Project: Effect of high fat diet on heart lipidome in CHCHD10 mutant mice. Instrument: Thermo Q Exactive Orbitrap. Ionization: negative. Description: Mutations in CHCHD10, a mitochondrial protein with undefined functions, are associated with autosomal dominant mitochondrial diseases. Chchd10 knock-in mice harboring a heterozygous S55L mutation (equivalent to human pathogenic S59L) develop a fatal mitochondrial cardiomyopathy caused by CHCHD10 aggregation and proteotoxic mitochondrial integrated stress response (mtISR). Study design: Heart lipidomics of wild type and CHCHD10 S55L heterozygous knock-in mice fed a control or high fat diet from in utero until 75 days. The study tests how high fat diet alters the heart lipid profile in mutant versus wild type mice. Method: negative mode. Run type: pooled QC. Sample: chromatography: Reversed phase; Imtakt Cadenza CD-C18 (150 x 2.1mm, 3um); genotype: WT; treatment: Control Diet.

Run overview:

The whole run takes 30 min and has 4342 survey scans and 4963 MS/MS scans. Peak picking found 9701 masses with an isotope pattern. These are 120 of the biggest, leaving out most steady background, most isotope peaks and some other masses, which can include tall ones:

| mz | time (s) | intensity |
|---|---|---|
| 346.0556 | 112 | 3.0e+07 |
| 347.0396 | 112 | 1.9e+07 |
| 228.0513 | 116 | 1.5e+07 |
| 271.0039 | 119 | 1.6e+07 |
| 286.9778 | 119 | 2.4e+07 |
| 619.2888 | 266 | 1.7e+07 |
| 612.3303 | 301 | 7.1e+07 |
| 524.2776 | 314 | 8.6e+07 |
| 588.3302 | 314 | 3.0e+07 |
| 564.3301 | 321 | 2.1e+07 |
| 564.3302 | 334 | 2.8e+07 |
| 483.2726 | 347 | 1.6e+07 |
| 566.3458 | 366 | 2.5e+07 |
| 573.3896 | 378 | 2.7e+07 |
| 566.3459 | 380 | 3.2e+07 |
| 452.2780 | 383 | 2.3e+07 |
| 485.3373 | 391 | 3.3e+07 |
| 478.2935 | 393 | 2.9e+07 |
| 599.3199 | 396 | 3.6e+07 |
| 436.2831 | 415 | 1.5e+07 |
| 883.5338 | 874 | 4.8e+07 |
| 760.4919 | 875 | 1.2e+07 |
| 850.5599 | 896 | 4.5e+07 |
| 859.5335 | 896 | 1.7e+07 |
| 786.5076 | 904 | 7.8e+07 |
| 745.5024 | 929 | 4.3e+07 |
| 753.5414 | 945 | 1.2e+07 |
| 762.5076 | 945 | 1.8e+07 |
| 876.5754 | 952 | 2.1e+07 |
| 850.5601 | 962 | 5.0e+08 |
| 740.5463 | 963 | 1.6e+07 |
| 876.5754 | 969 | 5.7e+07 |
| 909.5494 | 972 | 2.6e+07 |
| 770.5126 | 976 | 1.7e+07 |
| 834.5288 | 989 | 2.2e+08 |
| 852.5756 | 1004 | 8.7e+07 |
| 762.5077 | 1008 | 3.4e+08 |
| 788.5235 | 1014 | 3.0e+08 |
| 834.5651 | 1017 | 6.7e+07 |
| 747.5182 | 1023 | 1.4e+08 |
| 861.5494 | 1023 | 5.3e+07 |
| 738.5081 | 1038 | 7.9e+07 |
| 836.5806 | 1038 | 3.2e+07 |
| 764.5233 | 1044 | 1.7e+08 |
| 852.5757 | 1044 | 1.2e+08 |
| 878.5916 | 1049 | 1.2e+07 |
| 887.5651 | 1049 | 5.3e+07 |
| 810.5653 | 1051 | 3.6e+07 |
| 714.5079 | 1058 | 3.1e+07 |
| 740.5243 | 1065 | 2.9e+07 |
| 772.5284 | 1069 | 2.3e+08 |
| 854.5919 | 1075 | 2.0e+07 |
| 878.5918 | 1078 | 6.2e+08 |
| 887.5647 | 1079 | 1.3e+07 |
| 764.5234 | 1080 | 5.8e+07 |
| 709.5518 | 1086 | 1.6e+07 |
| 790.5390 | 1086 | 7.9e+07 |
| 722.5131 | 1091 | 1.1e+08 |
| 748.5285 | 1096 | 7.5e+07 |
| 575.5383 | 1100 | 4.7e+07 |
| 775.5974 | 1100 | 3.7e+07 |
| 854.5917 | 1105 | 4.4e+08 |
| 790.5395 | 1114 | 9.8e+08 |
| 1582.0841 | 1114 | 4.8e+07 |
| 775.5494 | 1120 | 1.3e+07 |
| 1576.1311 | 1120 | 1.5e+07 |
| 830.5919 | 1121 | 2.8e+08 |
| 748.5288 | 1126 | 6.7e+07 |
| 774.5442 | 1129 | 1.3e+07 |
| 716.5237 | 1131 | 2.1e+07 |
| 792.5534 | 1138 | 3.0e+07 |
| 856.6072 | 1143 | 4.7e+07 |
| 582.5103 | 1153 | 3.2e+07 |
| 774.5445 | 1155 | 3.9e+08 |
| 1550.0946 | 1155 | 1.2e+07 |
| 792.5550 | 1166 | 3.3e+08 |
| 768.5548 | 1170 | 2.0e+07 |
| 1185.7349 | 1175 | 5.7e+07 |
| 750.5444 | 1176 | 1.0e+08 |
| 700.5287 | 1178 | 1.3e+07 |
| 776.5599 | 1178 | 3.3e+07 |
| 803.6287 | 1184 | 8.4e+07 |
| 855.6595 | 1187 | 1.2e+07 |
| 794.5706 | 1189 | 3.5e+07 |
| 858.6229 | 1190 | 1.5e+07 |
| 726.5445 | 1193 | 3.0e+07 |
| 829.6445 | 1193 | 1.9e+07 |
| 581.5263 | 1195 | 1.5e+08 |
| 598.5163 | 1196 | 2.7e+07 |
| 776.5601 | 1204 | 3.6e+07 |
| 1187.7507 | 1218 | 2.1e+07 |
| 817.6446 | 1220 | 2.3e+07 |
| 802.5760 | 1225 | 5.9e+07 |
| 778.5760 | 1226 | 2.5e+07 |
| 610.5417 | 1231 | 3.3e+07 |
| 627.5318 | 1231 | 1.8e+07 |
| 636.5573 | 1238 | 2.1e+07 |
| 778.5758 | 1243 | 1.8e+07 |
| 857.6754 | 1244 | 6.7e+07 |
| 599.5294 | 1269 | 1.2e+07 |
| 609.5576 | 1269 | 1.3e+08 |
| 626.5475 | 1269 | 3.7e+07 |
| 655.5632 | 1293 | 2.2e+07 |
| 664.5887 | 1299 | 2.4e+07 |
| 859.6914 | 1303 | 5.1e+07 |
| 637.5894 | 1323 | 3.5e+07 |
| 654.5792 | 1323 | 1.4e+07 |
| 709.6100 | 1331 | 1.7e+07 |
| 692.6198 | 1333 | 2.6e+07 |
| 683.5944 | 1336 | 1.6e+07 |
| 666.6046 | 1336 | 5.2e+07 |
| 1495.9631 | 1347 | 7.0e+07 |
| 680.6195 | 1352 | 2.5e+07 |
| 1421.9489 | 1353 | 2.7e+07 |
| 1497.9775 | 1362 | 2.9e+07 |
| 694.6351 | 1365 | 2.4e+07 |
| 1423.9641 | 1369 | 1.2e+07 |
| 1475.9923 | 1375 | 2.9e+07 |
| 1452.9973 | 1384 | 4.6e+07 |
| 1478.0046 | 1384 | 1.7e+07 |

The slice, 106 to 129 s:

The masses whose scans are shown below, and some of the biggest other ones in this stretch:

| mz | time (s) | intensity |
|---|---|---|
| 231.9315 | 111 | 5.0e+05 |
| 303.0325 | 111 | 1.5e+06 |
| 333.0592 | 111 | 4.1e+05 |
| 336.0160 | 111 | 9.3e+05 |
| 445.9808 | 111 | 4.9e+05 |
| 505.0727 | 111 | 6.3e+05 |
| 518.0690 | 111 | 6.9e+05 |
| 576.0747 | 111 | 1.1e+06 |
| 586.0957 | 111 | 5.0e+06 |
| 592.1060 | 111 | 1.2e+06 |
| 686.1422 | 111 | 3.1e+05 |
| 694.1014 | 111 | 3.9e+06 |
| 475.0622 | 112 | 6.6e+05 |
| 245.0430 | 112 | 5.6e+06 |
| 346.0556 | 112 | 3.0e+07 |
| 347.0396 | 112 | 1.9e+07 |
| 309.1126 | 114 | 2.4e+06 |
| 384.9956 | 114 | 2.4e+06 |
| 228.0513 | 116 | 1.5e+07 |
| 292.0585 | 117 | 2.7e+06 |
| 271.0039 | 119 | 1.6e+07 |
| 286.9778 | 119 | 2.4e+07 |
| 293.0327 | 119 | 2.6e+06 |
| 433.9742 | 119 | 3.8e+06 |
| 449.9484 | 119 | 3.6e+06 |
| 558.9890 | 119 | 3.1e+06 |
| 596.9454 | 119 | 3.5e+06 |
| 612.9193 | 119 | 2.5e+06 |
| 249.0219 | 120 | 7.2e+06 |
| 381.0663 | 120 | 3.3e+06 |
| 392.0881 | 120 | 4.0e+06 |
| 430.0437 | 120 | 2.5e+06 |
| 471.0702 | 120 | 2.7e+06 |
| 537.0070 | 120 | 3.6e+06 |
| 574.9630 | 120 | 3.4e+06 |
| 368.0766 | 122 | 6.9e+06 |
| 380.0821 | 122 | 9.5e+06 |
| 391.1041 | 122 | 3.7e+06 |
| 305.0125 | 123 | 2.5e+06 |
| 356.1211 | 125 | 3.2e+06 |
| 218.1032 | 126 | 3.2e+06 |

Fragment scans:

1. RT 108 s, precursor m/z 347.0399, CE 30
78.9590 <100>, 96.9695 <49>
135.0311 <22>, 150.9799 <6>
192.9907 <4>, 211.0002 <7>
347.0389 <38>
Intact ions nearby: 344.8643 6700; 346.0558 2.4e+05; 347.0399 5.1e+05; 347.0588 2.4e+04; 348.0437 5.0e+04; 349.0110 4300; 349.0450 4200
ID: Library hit: Inosine-5'-monophosphate; C10H13N4O8P; [M-H]-; O=c1[nH]cnc2c1ncn2C1OC(COP(=O)(O)O)C(O)C1O. Regioisomers cannot be ruled out by MS2. Belongs to Nucleosides, nucleotides, and analogues > Purine nucleotides.
Peaks: m/z 347.0389 precursor; m/z 192.9907 C5H6O6P-; m/z 150.9799 C3H4O5P-; m/z 135.0311 C5H3N4O- (piece *n1cnc2c(=O)[nH]cnc21); m/z 96.9695 H2O4P- dihydrogen phosphate; m/z 78.9590 O3P- metaphosphate

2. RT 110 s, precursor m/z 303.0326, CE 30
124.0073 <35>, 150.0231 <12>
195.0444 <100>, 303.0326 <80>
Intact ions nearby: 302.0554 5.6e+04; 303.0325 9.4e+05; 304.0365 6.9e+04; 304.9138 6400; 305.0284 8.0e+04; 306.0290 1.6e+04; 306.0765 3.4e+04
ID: Ion C7H15N2O7S2-, likely [M-H]- of C7H16N2O7S2; structure open. (p = 0.99). Class: Carboxylic acids and derivatives.
Candidates for C7H16N2O7S2 [M-H]-, with the chance of each: CC(NCCS(=O)(=O)O)C(=O)NCCS(=O)(=O)O (in silico) 14%; CN(CCS(=O)(=O)O)CC(=O)NCCS(=O)(=O)O (in silico) 3%; other 83%
Peaks: m/z 303.0326 precursor; m/z 195.0444 C5H11N2O4S-; m/z 150.0231 C4H8NO3S-; m/z 124.0073 C2H6NO3S-

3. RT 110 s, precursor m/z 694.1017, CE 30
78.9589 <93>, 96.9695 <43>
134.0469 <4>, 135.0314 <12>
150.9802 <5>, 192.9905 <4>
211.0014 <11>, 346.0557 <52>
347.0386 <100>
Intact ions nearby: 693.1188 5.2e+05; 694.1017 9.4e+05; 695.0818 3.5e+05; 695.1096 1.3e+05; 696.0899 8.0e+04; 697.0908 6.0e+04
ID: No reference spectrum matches. No confident formula.

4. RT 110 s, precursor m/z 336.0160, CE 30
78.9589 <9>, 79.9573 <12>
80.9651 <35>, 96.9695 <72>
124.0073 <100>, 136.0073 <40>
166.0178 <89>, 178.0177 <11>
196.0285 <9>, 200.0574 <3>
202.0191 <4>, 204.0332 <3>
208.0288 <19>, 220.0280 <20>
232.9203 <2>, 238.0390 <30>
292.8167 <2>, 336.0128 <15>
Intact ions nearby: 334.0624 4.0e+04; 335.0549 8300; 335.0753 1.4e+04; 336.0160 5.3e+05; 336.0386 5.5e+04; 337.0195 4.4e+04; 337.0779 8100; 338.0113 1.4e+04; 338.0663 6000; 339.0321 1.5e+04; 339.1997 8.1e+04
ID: Ion C7H15NO10PS-, likely [M-H]- of C7H16NO10PS; structure open. (p = 0.82). Class: Organic phosphoric acids and derivatives.
Candidates for C7H16NO10PS [M-H]-, with the chance of each: O=C(COP(=O)(O)O)C(O)C(O)CNCCS(=O)(=O)O (in silico) 11%; other 89%
Peaks: m/z 336.0128 precursor; m/z 238.0390 C7H12NO6S- (H3PO4 lost); m/z 208.0288 C6H10NO5S-; m/z 196.0285 C5H10NO5S-; m/z 178.0177 C5H8NO4S-; m/z 166.0178 C4H8NO4S-; m/z 136.0073 C3H6NO3S-; m/z 124.0073 C2H6NO3S-; m/z 96.9695 H2O4P-; m/z 80.9651 HO3S-; m/z 78.9589 O3P-

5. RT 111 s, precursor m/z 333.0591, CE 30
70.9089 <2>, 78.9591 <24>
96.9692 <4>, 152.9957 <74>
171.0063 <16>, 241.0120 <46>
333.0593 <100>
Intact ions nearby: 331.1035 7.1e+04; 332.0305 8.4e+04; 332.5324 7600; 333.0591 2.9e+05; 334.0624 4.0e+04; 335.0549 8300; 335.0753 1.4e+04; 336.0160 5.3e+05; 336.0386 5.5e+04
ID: Ion C9H18O11P-, likely [M-H]- of C9H19O11P; structure open. (p = 1.00). Class: Glycerophospholipids.
Candidates for C9H19O11P [M-H]-, with the chance of each: Glycerylphosphoinositol, O=P(O)(OCC(O)CO)OC1C(O)C(O)C(O)C(O)C1O 49%; O=P(O)(OCC(O)CO)OC1OC(CO)C(O)C(O)C1O 7%; O=P(O)(OC(CO)CO)OC1C(O)C(O)C(O)C(O)C1O (in silico) 3%; other 41%
Peaks: m/z 333.0593 precursor; m/z 241.0120 C6H10O8P- (C3H8O3 lost); m/z 171.0063 C3H8O6P-; m/z 152.9957 C3H6O5P-; m/z 96.9692 H2O4P-; m/z 78.9591 O3P-

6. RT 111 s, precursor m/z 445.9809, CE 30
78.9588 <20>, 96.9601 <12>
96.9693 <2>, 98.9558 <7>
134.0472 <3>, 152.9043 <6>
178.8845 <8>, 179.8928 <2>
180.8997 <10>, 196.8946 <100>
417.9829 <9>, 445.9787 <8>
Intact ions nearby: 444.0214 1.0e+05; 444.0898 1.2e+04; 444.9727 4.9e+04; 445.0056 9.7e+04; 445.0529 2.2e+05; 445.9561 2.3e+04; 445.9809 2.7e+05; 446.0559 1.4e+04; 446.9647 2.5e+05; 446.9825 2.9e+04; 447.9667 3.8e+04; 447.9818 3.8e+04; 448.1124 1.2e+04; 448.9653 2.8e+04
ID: Likely inorganic or metal-containing ion. (p = 0.80)

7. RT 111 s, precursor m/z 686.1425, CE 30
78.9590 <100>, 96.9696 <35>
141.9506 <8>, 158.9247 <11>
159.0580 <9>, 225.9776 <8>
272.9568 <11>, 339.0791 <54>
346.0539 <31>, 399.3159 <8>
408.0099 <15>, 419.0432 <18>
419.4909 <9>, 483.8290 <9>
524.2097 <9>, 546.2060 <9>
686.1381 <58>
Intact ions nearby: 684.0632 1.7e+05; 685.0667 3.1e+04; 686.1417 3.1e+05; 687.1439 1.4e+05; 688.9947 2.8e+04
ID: Tentative: 3'-Dephosphocoenzyme A (C21H35N7O13P2S, [M-H]-), CC(C)(COP(=O)(O)OP(=O)(O)OCC1OC(n2cnc3c(N)ncnc32)C(O)C1O)C(O)C(=O)NCCC(=O)NCCS, or a close isomer. Belongs to Purine nucleotides.
Peaks: m/z 686.1381 precursor; m/z 96.9696 H2O4P-; m/z 78.9590 O3P-

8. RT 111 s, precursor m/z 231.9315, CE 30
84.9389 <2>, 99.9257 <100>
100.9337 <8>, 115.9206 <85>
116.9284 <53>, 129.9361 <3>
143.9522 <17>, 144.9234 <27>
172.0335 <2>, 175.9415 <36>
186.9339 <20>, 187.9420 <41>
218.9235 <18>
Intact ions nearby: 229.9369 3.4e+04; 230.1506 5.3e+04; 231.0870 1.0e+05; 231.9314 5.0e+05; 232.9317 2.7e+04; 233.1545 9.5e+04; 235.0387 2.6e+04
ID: Likely inorganic or metal-containing ion. (p = 0.80)

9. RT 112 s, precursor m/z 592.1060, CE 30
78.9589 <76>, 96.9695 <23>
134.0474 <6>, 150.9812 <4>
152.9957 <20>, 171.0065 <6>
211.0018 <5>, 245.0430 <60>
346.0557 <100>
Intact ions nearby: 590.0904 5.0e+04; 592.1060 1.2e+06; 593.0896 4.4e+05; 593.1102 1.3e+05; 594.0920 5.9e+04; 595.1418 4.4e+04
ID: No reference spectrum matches. No confident formula.

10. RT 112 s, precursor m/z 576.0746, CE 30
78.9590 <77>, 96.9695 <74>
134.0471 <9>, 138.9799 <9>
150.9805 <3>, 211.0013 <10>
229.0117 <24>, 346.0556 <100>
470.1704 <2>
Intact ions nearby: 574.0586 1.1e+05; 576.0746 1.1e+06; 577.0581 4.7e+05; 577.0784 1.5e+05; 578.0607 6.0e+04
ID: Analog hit: Adp-glucose | Nc1ncnc2c1ncn2C1OC(COP(=O)(O)OP(=O)(O)OC2OC(CO)C(O)C(O)C2O)C(O)C1O | [M-H]- | delta -12.0000 | -C. (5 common, 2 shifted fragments) Likely C15H25N5O15P2, observed as [M-H]-. The link is tentative.
Peaks: m/z 346.0556 C10H13N5O7P-; m/z 229.0117 C5H10O8P-; m/z 211.0013 C5H8O7P-; m/z 150.9805 C3H4O5P-; m/z 138.9799 C2H4O5P-; m/z 134.0471 C5H4N5-; m/z 96.9695 H2O4P-; m/z 78.9590 O3P-

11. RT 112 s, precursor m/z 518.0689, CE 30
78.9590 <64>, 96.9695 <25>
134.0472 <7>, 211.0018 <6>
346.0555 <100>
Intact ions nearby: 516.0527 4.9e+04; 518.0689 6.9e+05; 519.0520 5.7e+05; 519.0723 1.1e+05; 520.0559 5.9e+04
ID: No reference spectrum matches. No confident formula.

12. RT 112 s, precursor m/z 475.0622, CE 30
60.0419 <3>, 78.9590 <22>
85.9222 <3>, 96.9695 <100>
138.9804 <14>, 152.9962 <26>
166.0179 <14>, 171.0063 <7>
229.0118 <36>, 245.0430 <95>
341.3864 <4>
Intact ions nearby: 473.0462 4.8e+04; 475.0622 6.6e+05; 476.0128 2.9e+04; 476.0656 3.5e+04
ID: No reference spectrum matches. Candidate ion formulas, none certain: C12H21N4O12P2-, score 0.27.

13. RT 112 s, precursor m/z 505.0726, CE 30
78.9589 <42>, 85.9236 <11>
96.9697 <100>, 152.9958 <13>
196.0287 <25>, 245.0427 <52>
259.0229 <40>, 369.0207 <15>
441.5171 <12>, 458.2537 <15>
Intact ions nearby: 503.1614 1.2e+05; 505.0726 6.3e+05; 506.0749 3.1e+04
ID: Best ion formula, uncertain: C13H23N4O13P2-. Another ion of the same compound would help confirm this. (p = 0.54).
Peaks: m/z 369.0207 C5H15N4O11P2-; m/z 245.0427 C6H14O8P-; m/z 152.9958 C3H6O5P-; m/z 96.9697 H2O4P-; m/z 78.9589 O3P-

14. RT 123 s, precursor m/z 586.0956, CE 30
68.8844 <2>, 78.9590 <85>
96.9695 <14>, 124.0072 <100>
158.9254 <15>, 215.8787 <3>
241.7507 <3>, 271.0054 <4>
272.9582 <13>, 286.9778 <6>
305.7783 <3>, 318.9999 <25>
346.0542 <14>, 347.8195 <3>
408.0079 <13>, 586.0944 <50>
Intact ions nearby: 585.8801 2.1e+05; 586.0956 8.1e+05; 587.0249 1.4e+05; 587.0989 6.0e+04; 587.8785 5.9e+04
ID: Ion C17H26N5O14P2-, likely [M-H]- of C17H27N5O14P2; structure open. (p = 0.92). Class: Purine nucleotides.
Candidates for C17H27N5O14P2 [M-H]-, with the chance of each: CCOC1OC(COP(=O)(O)OP(=O)(O)OCC2OC(n3cnc4c(N)ncnc43)C(O)C2O)C(O)C1O 9%; CC1OC(COP(=O)(O)OP(=O)(O)OCC2OC(n3cnc4c(N)ncnc43)C(O)C2O)C(O)C(O)C1O (in silico) 7%; Nc1ncnc2c1ncn2C1OC(COP(=O)(O)OP(=O)(O)OC2CC(CO)C(O)C(O)C2O)C(O)C1O 4%; other 80%
Peaks: m/z 586.0944 precursor; m/z 96.9695 H2O4P-; m/z 78.9590 O3P-

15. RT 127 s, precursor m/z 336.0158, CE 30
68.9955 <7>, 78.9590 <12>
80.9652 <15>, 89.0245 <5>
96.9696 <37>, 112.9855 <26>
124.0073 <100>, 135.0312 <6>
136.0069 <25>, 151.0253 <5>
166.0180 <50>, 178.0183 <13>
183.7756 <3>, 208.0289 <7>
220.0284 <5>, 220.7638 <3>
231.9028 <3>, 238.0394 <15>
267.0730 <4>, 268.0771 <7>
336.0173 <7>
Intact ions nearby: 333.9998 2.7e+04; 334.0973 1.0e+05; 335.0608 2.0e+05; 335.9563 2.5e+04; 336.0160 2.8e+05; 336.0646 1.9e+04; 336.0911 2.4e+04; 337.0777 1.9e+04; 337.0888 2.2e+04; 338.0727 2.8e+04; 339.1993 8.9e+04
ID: Ion C7H15NO10PS-, likely [M-H]- of C7H16NO10PS; structure open. (p = 0.80).
Candidates for C7H16NO10PS [M-H]-, with the chance of each: O=C(COP(=O)(O)O)C(O)C(O)CNCCS(=O)(=O)O (in silico) 11%; other 89%
Peaks: m/z 336.0173 precursor; m/z 238.0394 C7H12NO6S- (H3PO4 lost); m/z 208.0289 C6H10NO5S-; m/z 178.0183 C5H8NO4S-; m/z 166.0180 C4H8NO4S-; m/z 151.0253 C4H7O6-; m/z 136.0069 C3H6NO3S-; m/z 124.0073 C2H6NO3S-; m/z 96.9696 H2O4P-; m/z 89.0245 C3H5O3-; m/z 80.9652 HO3S-; m/z 78.9590 O3P-

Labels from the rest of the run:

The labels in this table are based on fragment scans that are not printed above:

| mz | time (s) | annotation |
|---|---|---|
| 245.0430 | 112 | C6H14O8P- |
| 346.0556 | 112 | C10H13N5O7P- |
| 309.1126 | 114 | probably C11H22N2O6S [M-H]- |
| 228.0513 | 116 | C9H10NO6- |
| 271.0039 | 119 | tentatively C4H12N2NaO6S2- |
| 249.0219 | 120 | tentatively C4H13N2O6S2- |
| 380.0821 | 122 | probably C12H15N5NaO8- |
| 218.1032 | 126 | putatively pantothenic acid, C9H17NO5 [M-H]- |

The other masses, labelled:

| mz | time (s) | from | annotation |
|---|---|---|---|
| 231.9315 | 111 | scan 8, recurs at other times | probably an inorganic or metal-containing ion (perhaps background, or a peak's tail) |
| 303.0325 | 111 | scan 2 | probably C7H16N2O7S2 [M-H]- |
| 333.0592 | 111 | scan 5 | probably C9H19O11P [M-H]- |
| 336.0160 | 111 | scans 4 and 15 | probably C7H16NO10PS [M-H]- |
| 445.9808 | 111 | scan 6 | probably an inorganic or metal-containing ion |
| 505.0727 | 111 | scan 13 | tentatively C13H23N4O13P2- |
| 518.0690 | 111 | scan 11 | no label |
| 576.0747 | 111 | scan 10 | probably C15H25N5O15P2 [M-H]- |
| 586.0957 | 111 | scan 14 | probably C17H27N5O14P2 [M-H]- |
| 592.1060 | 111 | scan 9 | no label |
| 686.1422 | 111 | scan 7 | tentatively 3'-Dephosphocoenzyme A or an isomer, C21H35N7O13P2S [M-H]- |
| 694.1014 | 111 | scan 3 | no label |
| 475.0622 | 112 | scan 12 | no label |
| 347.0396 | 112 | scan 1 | putatively Inosine-5'-monophosphate, C10H13N4O8P [M-H]- |
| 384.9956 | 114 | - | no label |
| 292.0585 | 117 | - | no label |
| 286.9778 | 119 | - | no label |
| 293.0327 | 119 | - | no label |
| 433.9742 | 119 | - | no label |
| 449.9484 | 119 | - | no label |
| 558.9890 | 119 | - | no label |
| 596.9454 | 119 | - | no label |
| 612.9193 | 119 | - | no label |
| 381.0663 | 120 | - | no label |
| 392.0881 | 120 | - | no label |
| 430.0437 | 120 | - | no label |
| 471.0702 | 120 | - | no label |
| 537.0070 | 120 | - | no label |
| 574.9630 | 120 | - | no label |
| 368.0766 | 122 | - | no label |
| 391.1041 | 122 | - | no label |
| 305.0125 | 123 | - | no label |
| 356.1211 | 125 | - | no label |